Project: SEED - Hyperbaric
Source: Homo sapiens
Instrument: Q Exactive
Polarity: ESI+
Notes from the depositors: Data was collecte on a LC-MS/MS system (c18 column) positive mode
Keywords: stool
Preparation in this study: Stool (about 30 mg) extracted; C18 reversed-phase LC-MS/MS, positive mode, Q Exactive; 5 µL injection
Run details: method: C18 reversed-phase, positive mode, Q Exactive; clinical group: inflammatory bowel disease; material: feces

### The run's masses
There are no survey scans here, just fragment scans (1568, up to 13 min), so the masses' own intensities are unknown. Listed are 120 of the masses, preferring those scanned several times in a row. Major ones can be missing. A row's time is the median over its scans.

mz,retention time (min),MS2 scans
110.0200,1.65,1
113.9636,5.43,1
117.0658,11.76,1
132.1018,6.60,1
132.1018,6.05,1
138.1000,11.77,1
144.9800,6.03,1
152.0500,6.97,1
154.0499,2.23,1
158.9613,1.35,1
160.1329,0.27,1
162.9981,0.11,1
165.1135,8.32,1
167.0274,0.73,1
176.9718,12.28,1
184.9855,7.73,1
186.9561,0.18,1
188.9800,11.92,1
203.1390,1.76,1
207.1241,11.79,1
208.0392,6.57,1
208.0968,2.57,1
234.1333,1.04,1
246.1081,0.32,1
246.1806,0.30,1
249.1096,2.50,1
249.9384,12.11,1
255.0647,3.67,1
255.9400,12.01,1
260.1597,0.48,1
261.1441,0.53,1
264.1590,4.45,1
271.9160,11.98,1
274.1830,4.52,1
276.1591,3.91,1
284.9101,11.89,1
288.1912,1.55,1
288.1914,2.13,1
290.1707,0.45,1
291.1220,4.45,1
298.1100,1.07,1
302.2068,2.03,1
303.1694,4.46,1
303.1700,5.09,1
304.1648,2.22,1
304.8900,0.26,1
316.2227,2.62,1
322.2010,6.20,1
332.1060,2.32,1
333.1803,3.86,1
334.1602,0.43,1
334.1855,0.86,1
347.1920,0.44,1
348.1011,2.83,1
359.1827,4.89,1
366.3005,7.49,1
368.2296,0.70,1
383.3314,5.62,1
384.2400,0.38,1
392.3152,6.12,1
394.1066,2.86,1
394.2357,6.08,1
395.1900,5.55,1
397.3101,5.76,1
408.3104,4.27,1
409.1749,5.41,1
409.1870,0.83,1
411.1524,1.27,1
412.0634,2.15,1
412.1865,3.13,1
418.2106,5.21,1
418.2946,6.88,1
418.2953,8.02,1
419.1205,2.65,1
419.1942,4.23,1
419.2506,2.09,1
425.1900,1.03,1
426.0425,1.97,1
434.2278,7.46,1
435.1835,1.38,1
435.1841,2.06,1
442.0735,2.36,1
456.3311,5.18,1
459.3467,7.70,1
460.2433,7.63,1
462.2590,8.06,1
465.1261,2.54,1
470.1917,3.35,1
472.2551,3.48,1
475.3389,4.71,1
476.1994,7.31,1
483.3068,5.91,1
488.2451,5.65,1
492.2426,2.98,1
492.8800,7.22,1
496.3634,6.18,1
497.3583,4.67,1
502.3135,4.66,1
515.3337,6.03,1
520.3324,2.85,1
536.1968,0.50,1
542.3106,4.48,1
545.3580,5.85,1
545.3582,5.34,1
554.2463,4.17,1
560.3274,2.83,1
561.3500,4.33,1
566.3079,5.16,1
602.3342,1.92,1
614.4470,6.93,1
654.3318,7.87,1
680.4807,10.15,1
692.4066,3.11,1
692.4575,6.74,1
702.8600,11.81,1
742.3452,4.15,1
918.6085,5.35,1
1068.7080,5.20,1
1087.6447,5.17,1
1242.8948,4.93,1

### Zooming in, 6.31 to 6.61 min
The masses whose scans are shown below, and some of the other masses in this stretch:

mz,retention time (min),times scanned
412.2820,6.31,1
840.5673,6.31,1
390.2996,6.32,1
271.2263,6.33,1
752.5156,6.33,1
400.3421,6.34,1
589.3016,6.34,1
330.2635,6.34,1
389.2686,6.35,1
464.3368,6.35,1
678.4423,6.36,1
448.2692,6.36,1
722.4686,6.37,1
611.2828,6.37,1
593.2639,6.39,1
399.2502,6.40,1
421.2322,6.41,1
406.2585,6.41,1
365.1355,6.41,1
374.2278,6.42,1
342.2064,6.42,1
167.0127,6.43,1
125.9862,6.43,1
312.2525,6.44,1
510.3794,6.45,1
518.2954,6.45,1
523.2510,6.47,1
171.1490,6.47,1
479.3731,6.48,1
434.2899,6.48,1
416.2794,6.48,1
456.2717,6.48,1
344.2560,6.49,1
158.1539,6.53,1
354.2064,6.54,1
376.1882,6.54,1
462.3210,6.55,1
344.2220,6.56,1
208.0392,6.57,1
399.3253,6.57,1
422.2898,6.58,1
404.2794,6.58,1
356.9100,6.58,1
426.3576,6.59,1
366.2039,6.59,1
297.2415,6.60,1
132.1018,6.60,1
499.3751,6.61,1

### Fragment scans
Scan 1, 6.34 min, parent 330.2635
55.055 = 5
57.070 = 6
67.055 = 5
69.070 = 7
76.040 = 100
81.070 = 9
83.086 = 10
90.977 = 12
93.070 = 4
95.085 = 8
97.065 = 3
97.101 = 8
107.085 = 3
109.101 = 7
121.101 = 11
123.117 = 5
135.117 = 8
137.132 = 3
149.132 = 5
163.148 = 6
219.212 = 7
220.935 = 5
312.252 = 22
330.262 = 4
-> Neutral formula C18H35NO4 ([M+H]+); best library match 3-hydroxyhexadecanoyl glycine, SMILES CCCCCCCCCCCCCC(O)CC(=O)NCC(=O)O. Chain, branch and double-bond positions are not determined. Compound class: Organic acids and derivatives / Carboxylic acids and derivatives.
Fragment ions: m/z 55.055 C4H7+; m/z 57.070 C4H9+; m/z 67.055 C5H7+; m/z 69.070 C5H9+; m/z 76.040 C2H6NO2+; m/z 81.070 C6H9+; m/z 83.086 C6H11+; m/z 93.070 C7H9+; m/z 95.085 C7H11+; m/z 97.065 C6H9O+; m/z 97.101 C7H13+; m/z 107.085 C8H11+; m/z 109.101 C8H13+; m/z 121.101 C9H13+; m/z 123.117 C9H15+; m/z 135.117 C10H15+; m/z 137.132 C10H17+; m/z 149.132 C11H17+; m/z 163.148 C12H19+; m/z 219.212 C16H27+; m/z 312.252 C18H34NO3+ (H2O lost); m/z 330.262 C18H36NO4+ precursor

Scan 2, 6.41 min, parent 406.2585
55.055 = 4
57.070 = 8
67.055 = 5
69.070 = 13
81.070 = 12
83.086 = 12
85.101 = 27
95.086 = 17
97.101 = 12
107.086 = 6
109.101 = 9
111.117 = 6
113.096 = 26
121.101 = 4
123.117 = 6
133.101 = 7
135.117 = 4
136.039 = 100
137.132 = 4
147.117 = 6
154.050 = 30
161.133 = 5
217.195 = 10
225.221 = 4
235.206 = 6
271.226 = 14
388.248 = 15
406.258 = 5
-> Likely formula C23H35NO5 ([M+H]+, ion C23H36NO5+). (p = 0.82). Class: Benzene and substituted derivatives.
Fragment ions: m/z 55.055 C4H7+; m/z 57.070 C4H9+; m/z 67.055 C5H7+; m/z 69.070 C5H9+; m/z 81.070 C6H9+; m/z 83.086 C6H11+; m/z 85.101 C6H13+; m/z 95.086 C7H11+; m/z 97.101 C7H13+; m/z 107.086 C8H11+; m/z 109.101 C8H13+; m/z 111.117 C8H15+; m/z 113.096 C7H13O+; m/z 121.101 C9H13+; m/z 123.117 C9H15+; m/z 133.101 C10H13+; m/z 135.117 C10H15+; m/z 136.039 C7H6NO2+; m/z 137.132 C10H17+; m/z 147.117 C11H15+; m/z 154.050 C7H8NO3+; m/z 161.133 C12H17+; m/z 217.195 C16H25+; m/z 225.221 C15H29O+; m/z 235.206 C16H27O+; m/z 271.226 C16H31O3+; m/z 388.248 C23H34NO4+ (H2O lost); m/z 406.258 C23H36NO5+ precursor

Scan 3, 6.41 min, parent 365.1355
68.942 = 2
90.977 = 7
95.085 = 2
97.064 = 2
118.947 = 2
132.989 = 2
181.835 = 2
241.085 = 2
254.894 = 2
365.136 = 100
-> Ion formula probably C20H22NaO5+. This scan alone may not settle the call.

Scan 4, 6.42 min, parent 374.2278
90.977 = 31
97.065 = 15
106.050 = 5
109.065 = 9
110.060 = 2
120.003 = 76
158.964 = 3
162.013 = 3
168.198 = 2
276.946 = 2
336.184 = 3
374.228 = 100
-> Comes out with scan 1, and the two masses fit one molecule, C18H35NO4, as [M+H]+ there and [M+2Na-H]+ here. Going by this scan only: Candidate ion formulas, none certain: C19H37NO2PS+ 0.42. Fragments with one fitting formula: 109.065 C7H9O+, 106.050 C3H8NO3+, 97.065 C6H9O+.

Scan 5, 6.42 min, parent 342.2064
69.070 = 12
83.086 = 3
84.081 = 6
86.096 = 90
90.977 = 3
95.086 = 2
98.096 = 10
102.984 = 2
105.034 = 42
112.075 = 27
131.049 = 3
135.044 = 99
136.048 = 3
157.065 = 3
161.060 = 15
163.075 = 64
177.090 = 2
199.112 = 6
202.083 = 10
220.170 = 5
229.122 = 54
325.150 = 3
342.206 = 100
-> Formula C21H27NO3, ion [M+H]+. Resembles Pipernonaline (O=C(C=CCCCCC=Cc1ccc2c(c1)OCO2)N1CCCCC1) but not peak for peak; possibly an isomer. Class: Benzodioxoles.
Fragment ions: m/z 69.070 C5H9+; m/z 84.081 C5H10N+; m/z 86.096 C5H12N+; m/z 98.096 C6H12N+; m/z 112.075 C6H10NO+; m/z 131.049 C9H7O+; m/z 135.044 C8H7O2+; m/z 157.065 C11H9O+; m/z 161.060 C10H9O2+; m/z 199.112 C14H15O+; m/z 220.170 C14H22NO+; m/z 229.122 C15H17O2+; m/z 342.206 C21H28NO3+ precursor

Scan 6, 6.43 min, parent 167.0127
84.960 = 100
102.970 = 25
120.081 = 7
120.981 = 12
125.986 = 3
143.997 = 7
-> Reads as inorganic or metal-containing ion. (p = 0.80)

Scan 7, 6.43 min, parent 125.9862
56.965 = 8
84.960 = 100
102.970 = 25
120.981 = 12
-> Reads as calcium adduct ion (CaC3H4NO2+). (p = 0.65)

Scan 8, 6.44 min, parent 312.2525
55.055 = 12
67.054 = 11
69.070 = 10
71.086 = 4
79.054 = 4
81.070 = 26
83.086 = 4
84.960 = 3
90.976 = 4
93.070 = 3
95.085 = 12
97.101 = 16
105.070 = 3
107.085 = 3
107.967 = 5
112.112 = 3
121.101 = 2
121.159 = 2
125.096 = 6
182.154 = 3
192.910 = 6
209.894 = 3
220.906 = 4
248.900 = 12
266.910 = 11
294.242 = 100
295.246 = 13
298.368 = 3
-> Composition C18H34NO3+; not identified further. (p = 0.99).
Fragment ions: m/z 55.055 C4H7+; m/z 67.054 C5H7+; m/z 69.070 C5H9+; m/z 81.070 C6H9+; m/z 95.085 C7H11+; m/z 97.101 C7H13+; m/z 125.096 C8H13O+; m/z 294.242 C18H32NO2+ (H2O lost)

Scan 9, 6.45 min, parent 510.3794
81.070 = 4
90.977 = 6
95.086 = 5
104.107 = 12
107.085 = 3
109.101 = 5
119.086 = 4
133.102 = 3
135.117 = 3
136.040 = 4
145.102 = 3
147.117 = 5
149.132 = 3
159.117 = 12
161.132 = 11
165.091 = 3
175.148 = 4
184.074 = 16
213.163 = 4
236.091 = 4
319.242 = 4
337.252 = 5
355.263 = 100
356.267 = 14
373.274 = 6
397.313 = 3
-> Fragments with one fitting formula: 161.132 C12H17+, 159.117 C12H15+, 147.117 C11H15+, 104.107 C5H14NO+, 95.086 C7H11+.

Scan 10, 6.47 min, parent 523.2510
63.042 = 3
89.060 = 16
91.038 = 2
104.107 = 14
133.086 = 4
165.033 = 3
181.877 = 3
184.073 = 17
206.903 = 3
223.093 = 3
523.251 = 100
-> Fragments with one fitting formula: 133.086 C6H13O3+, 104.107 C5H14NO+, 89.060 C4H9O2+. Often a marker: 133.086 (polyethylene glycol unit), 104.107 (choline), 89.060 (polyethylene glycol unit); isomers are possible.

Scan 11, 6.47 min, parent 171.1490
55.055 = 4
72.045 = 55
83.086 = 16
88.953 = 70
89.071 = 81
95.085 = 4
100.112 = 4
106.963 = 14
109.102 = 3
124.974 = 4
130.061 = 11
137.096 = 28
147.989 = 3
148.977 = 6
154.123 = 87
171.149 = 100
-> [M+H]+ of C9H18N2O; best candidate, uncertain: 3-Cyclohexyl-1,1-dimethylurea, CN(C)C(=O)NC1CCCCC1. (p = 0.70).
Possible structures for C9H18N2O [M+H]+ (probability): 3-Cyclohexyl-1,1-dimethylurea, CN(C)C(=O)NC1CCCCC1: 0.70; other: 0.30
Fragment ions: m/z 55.055 C4H7+; m/z 72.045 C3H6NO+ (C6H13N lost); m/z 83.086 C6H11+ (C3H8N2O lost); m/z 89.071 C3H9N2O+ (C6H10 lost); m/z 95.085 C7H11+ (C2H8N2O lost); m/z 100.112 C6H14N+ (C3H5NO lost); m/z 154.123 C9H16NO+ (NH3 lost); m/z 171.149 C9H19N2O+ precursor

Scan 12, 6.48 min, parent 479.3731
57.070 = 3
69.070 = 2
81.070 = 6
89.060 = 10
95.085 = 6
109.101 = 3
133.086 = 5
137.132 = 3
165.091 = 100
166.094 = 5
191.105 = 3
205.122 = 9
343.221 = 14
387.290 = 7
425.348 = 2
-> Likely formula C29H50O5 ([M+H]+, ion C29H51O5+). (p = 0.95). Class: Prenol lipids.
Possible structures for C29H50O5 [M+H]+ (probability): Cc1c(C)c2c(c(C)c1O)CCC(C)(CCCC(C)CCCC(C)(O)CCC(O)C(C)(C)O)O2: 0.28; Cc1c(C)c2c(c(C)c1O)CCC(C)(CCCC(CO)CCCC(CO)CCCC(C)CO)O2: 0.08; CCC(O)C(O)CCC(C)(O)CCCC(C)CCCC1(C)CCc2c(C)c(O)c(C)c(C)c2O1: 0.07; other: 0.57
Fragment ions: m/z 81.070 C6H9+; m/z 95.085 C7H11+; m/z 165.091 C10H13O2+; m/z 205.122 C13H17O2+

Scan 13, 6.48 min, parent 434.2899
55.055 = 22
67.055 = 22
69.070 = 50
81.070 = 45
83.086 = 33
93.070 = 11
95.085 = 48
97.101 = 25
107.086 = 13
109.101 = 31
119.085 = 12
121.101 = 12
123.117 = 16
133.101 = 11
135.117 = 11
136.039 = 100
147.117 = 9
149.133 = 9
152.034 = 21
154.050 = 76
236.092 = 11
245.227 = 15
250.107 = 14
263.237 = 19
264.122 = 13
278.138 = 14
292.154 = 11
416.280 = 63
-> Composition C25H40NO5+; not identified further. (p = 1.00). Class: Benzene and substituted derivatives.
Fragment ions: m/z 55.055 C4H7+; m/z 67.055 C5H7+; m/z 69.070 C5H9+; m/z 81.070 C6H9+; m/z 83.086 C6H11+; m/z 93.070 C7H9+; m/z 95.085 C7H11+; m/z 97.101 C7H13+; m/z 107.086 C8H11+; m/z 109.101 C8H13+; m/z 119.085 C9H11+; m/z 121.101 C9H13+; m/z 123.117 C9H15+; m/z 133.101 C10H13+; m/z 135.117 C10H15+; m/z 136.039 C7H6NO2+; m/z 147.117 C11H15+; m/z 149.133 C11H17+; m/z 152.034 C7H6NO3+; m/z 154.050 C7H8NO3+; m/z 236.092 C12H14NO4+; m/z 245.227 C18H29+; m/z 250.107 C13H16NO4+; m/z 263.237 C18H31O+; m/z 264.122 C14H18NO4+; m/z 278.138 C15H20NO4+; m/z 292.154 C16H22NO4+; m/z 416.280 C25H38NO4+ (H2O lost)

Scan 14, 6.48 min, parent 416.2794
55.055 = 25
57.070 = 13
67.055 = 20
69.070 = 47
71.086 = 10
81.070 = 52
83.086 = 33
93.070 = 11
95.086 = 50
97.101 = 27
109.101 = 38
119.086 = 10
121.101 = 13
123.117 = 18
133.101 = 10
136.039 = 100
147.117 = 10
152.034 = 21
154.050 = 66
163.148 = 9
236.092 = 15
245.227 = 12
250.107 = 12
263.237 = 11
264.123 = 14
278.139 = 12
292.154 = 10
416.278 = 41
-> Composition C25H38NO4+; not identified further. (p = 0.99). Class: Benzene and substituted derivatives.
Fragment ions: m/z 55.055 C4H7+; m/z 57.070 C4H9+; m/z 67.055 C5H7+; m/z 69.070 C5H9+; m/z 71.086 C5H11+; m/z 81.070 C6H9+; m/z 83.086 C6H11+; m/z 93.070 C7H9+; m/z 95.086 C7H11+; m/z 97.101 C7H13+; m/z 109.101 C8H13+; m/z 119.086 C9H11+; m/z 121.101 C9H13+; m/z 123.117 C9H15+; m/z 133.101 C10H13+; m/z 136.039 C7H6NO2+; m/z 147.117 C11H15+; m/z 152.034 C7H6NO3+; m/z 154.050 C7H8NO3+; m/z 163.148 C12H19+; m/z 236.092 C12H14NO4+; m/z 245.227 C18H29+; m/z 250.107 C13H16NO4+; m/z 263.237 C18H31O+; m/z 264.123 C14H18NO4+; m/z 278.139 C15H20NO4+; m/z 292.154 C16H22NO4+; m/z 416.278 C25H38NO4+ precursor

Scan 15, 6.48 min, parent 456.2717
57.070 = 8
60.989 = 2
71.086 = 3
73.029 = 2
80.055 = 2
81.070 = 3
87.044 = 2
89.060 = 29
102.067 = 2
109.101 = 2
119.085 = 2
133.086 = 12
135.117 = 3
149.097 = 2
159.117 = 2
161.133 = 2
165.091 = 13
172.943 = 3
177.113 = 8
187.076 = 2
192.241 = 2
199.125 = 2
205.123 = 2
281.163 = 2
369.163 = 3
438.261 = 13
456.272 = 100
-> Likely formula C25H39NO5 ([M+Na]+, ion C25H39NNaO5+). (p = 0.92). Class: Benzene and substituted derivatives. Another ion of the same compound would help confirm this.
Fragment ions: m/z 57.070 C4H9+; m/z 71.086 C5H11+; m/z 73.029 C3H5O2+; m/z 81.070 C6H9+; m/z 87.044 C4H7O2+; m/z 109.101 C8H13+; m/z 119.085 C9H11+; m/z 135.117 C10H15+; m/z 149.097 C10H13O+; m/z 159.117 C12H15+; m/z 161.133 C12H17+; m/z 165.091 C10H13O2+; m/z 187.076 C12H11O2+; m/z 205.123 C13H17O2+; m/z 438.261 C25H37NNaO4+ (H2O lost); m/z 456.272 C25H39NNaO5+ precursor

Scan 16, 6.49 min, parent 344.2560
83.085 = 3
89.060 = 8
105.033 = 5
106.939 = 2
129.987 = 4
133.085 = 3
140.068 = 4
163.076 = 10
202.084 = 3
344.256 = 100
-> Tentatively the lipid NAE 18:3 (C20H35NO2, [M+Na]+). Another ion of the same compound would help confirm this. (p = 0.87).
Fragment ions: m/z 83.085 C6H11+; m/z 105.033 C7H5O+; m/z 140.068 C5H11NNaO2+; m/z 163.076 C10H11O2+; m/z 202.084 C10H13NNaO2+; m/z 344.256 C20H35NNaO2+ precursor

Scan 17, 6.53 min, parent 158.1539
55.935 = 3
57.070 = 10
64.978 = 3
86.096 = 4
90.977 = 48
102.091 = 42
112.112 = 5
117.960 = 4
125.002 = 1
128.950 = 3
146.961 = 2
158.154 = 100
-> Likely formula C9H19NO ([M+H]+, ion C9H20NO+). (p = 0.90).
Fragment ions: m/z 57.070 C4H9+; m/z 86.096 C5H12N+ (C4H8O lost); m/z 102.091 C5H12NO+ (C4H8 lost); m/z 112.112 C7H14N+ (C2H6O lost); m/z 158.154 C9H20NO+ precursor

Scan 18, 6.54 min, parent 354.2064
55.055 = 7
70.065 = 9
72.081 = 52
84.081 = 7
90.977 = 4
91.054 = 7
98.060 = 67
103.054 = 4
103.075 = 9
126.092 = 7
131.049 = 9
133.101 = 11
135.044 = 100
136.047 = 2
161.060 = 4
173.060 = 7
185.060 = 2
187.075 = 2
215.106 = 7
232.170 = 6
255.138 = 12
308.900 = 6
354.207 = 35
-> Composition C22H28NO3+; not identified further. (p = 1.00). Class: Benzodioxoles.
Fragment ions: m/z 55.055 C4H7+; m/z 70.065 C4H8N+; m/z 72.081 C4H10N+; m/z 84.081 C5H10N+; m/z 91.054 C7H7+; m/z 98.060 C5H8NO+; m/z 103.054 C8H7+; m/z 103.075 C5H11O2+; m/z 126.092 C7H12NO+; m/z 131.049 C9H7O+; m/z 133.101 C10H13+; m/z 135.044 C8H7O2+; m/z 161.060 C10H9O2+; m/z 173.060 C11H9O2+; m/z 215.106 C14H15O2+; m/z 232.170 C15H22NO+; m/z 255.138 C17H19O2+ (C5H9NO lost); m/z 354.207 C22H28NO3+ precursor

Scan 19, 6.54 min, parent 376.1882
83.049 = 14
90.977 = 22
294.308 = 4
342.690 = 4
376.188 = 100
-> Composition C22H27NNaO3+; not identified further. Another ion of the same compound would help confirm this.

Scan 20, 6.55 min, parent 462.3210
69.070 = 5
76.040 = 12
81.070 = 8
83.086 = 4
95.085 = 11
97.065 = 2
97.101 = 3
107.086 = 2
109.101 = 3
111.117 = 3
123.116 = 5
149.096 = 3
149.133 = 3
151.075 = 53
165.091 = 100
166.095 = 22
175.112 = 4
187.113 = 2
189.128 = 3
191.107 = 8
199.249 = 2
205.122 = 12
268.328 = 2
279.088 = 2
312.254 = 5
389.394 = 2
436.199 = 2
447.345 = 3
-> Likely formula C27H43NO5 ([M+H]+, ion C27H44NO5+). This scan alone may not settle the call. (p = 0.78).
Fragment ions: m/z 69.070 C5H9+; m/z 76.040 C2H6NO2+; m/z 81.070 C6H9+; m/z 95.085 C7H11+; m/z 123.116 C9H15+; m/z 151.075 C9H11O2+; m/z 165.091 C10H13O2+; m/z 191.107 C12H15O2+; m/z 205.122 C13H17O2+; m/z 312.254 C18H34NO3+

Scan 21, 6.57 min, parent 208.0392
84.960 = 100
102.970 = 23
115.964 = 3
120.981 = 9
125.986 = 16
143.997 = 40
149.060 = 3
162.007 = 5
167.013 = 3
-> Reads as calcium adduct ion (CaC7H10N3O2+). (p = 0.80)

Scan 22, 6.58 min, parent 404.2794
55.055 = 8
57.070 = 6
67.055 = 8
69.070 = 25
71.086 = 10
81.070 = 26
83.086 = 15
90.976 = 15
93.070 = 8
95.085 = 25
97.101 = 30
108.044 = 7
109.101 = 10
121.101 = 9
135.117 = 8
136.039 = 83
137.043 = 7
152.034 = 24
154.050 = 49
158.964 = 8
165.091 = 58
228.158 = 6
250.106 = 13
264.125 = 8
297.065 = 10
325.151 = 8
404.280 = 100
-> Likely formula C24H37NO4 ([M+H]+, ion C24H38NO4+). (p = 0.77).
Fragment ions: m/z 55.055 C4H7+; m/z 57.070 C4H9+; m/z 67.055 C5H7+; m/z 69.070 C5H9+; m/z 71.086 C5H11+; m/z 81.070 C6H9+; m/z 83.086 C6H11+; m/z 93.070 C7H9+; m/z 95.085 C7H11+; m/z 97.101 C7H13+; m/z 108.044 C6H6NO+; m/z 109.101 C8H13+; m/z 121.101 C9H13+; m/z 135.117 C10H15+; m/z 136.039 C7H6NO2+; m/z 152.034 C7H6NO3+; m/z 154.050 C7H8NO3+; m/z 165.091 C10H13O2+; m/z 404.280 C24H38NO4+ precursor

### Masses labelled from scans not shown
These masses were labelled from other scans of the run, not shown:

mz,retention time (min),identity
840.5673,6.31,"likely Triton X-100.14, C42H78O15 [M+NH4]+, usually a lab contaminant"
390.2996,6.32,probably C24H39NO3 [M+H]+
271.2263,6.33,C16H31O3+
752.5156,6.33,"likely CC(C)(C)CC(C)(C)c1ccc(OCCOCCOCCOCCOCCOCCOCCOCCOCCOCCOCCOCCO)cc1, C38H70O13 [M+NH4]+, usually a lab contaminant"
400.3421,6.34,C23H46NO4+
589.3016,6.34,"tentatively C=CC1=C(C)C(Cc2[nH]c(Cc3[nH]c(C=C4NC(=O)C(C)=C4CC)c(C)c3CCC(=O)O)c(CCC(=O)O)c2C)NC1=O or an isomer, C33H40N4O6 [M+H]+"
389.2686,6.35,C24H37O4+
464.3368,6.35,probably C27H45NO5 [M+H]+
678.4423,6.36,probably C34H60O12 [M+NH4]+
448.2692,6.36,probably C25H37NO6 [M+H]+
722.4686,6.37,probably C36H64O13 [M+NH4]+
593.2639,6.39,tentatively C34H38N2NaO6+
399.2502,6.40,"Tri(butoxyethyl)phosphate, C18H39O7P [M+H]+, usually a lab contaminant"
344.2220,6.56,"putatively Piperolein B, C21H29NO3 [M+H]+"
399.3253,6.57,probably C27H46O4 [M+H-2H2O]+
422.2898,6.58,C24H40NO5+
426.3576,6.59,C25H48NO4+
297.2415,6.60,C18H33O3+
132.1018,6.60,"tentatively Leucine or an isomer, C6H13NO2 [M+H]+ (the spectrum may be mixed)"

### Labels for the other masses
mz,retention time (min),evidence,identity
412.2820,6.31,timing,probably [M+Na]+ of the molecule that gives 390.2996 (C24H39NO3)
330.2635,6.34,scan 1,"putatively 3-hydroxyhexadecanoyl glycine or an isomer, C18H35NO4 [M+H]+"
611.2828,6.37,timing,probably [M+Na]+ of the molecule that gives 589.3016 (C33H40N4O6)
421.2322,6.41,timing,"probably [M+Na]+ of the molecule that gives 399.2502 (Tri(butoxyethyl)phosphate), usually a lab contaminant"
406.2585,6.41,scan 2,probably C23H35NO5 [M+H]+
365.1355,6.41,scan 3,tentatively C20H22NaO5+
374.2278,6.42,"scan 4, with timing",probably [M+2Na-H]+ of the molecule that gives 330.2635 (putatively 3-hydroxyhexadecanoyl glycine or an isomer)
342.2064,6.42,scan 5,"tentatively Pipernonaline or an isomer, C21H27NO3 [M+H]+"
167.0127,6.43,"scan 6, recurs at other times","probably an inorganic or metal-containing ion (perhaps background, or a peak's tail)"
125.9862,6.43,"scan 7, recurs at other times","probably a calcium adduct ion (perhaps background, or a peak's tail)"
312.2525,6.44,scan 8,C18H34NO3+
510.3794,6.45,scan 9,no label
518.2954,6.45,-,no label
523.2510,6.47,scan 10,no label
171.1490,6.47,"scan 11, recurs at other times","tentatively 3-Cyclohexyl-1,1-dimethylurea, C9H18N2O [M+H]+ (perhaps background, or a peak's tail)"
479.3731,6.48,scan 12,probably C29H50O5 [M+H]+
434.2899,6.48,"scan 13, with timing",probably [M+H]+ of the molecule that gives 456.2717 (C25H39NO5)
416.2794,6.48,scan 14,C25H38NO4+
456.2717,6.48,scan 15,probably C25H39NO5 [M+Na]+
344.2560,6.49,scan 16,"tentatively NAE 18:3, C20H35NO2 [M+Na]+"
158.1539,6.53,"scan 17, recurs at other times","probably C9H19NO [M+H]+ (perhaps background, or a peak's tail)"
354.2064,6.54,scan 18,C22H28NO3+
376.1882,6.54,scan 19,probably C22H27NNaO3+
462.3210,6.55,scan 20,probably C27H43NO5 [M+H]+
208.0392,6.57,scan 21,probably a calcium adduct ion
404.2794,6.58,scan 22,probably C24H37NO4 [M+H]+
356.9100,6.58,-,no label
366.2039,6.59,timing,probably [M+Na]+ of the molecule that gives 344.2220 (putatively Piperolein B)
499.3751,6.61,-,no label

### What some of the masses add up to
- At 6.32 min, 2 masses probably come from one molecule, C24H39NO3: 390.2996 [M+H]+ and 412.2820 [M+Na]+.
- At 6.34 min, 2 masses probably come from one molecule, tentatively C=CC1=C(C)C(Cc2[nH]c(Cc3[nH]c(C=C4NC(=O)C(C)=C4CC)c(C)c3CCC(=O)O)c(CCC(=O)O)c2C)NC1=O or an isomer (C33H40N4O6): 589.3016 [M+H]+ and 611.2828 [M+Na]+.
- At 6.34 min, 2 masses probably come from one molecule, putatively 3-hydroxyhexadecanoyl glycine or an isomer (C18H35NO4): 330.2635 [M+H]+ and 374.2278 [M+2Na-H]+.
- At 6.40 min, 2 masses probably come from one molecule, Tri(butoxyethyl)phosphate (C18H39O7P), usually a lab contaminant: 399.2502 [M+H]+ and 421.2322 [M+Na]+.
- At 6.48 min, 2 masses probably come from one molecule, C25H39NO5: 456.2717 [M+Na]+ and 434.2899 [M+H]+.
- At 6.56 min, 2 masses probably come from one molecule, putatively Piperolein B (C21H29NO3): 344.2220 [M+H]+ and 366.2039 [M+Na]+.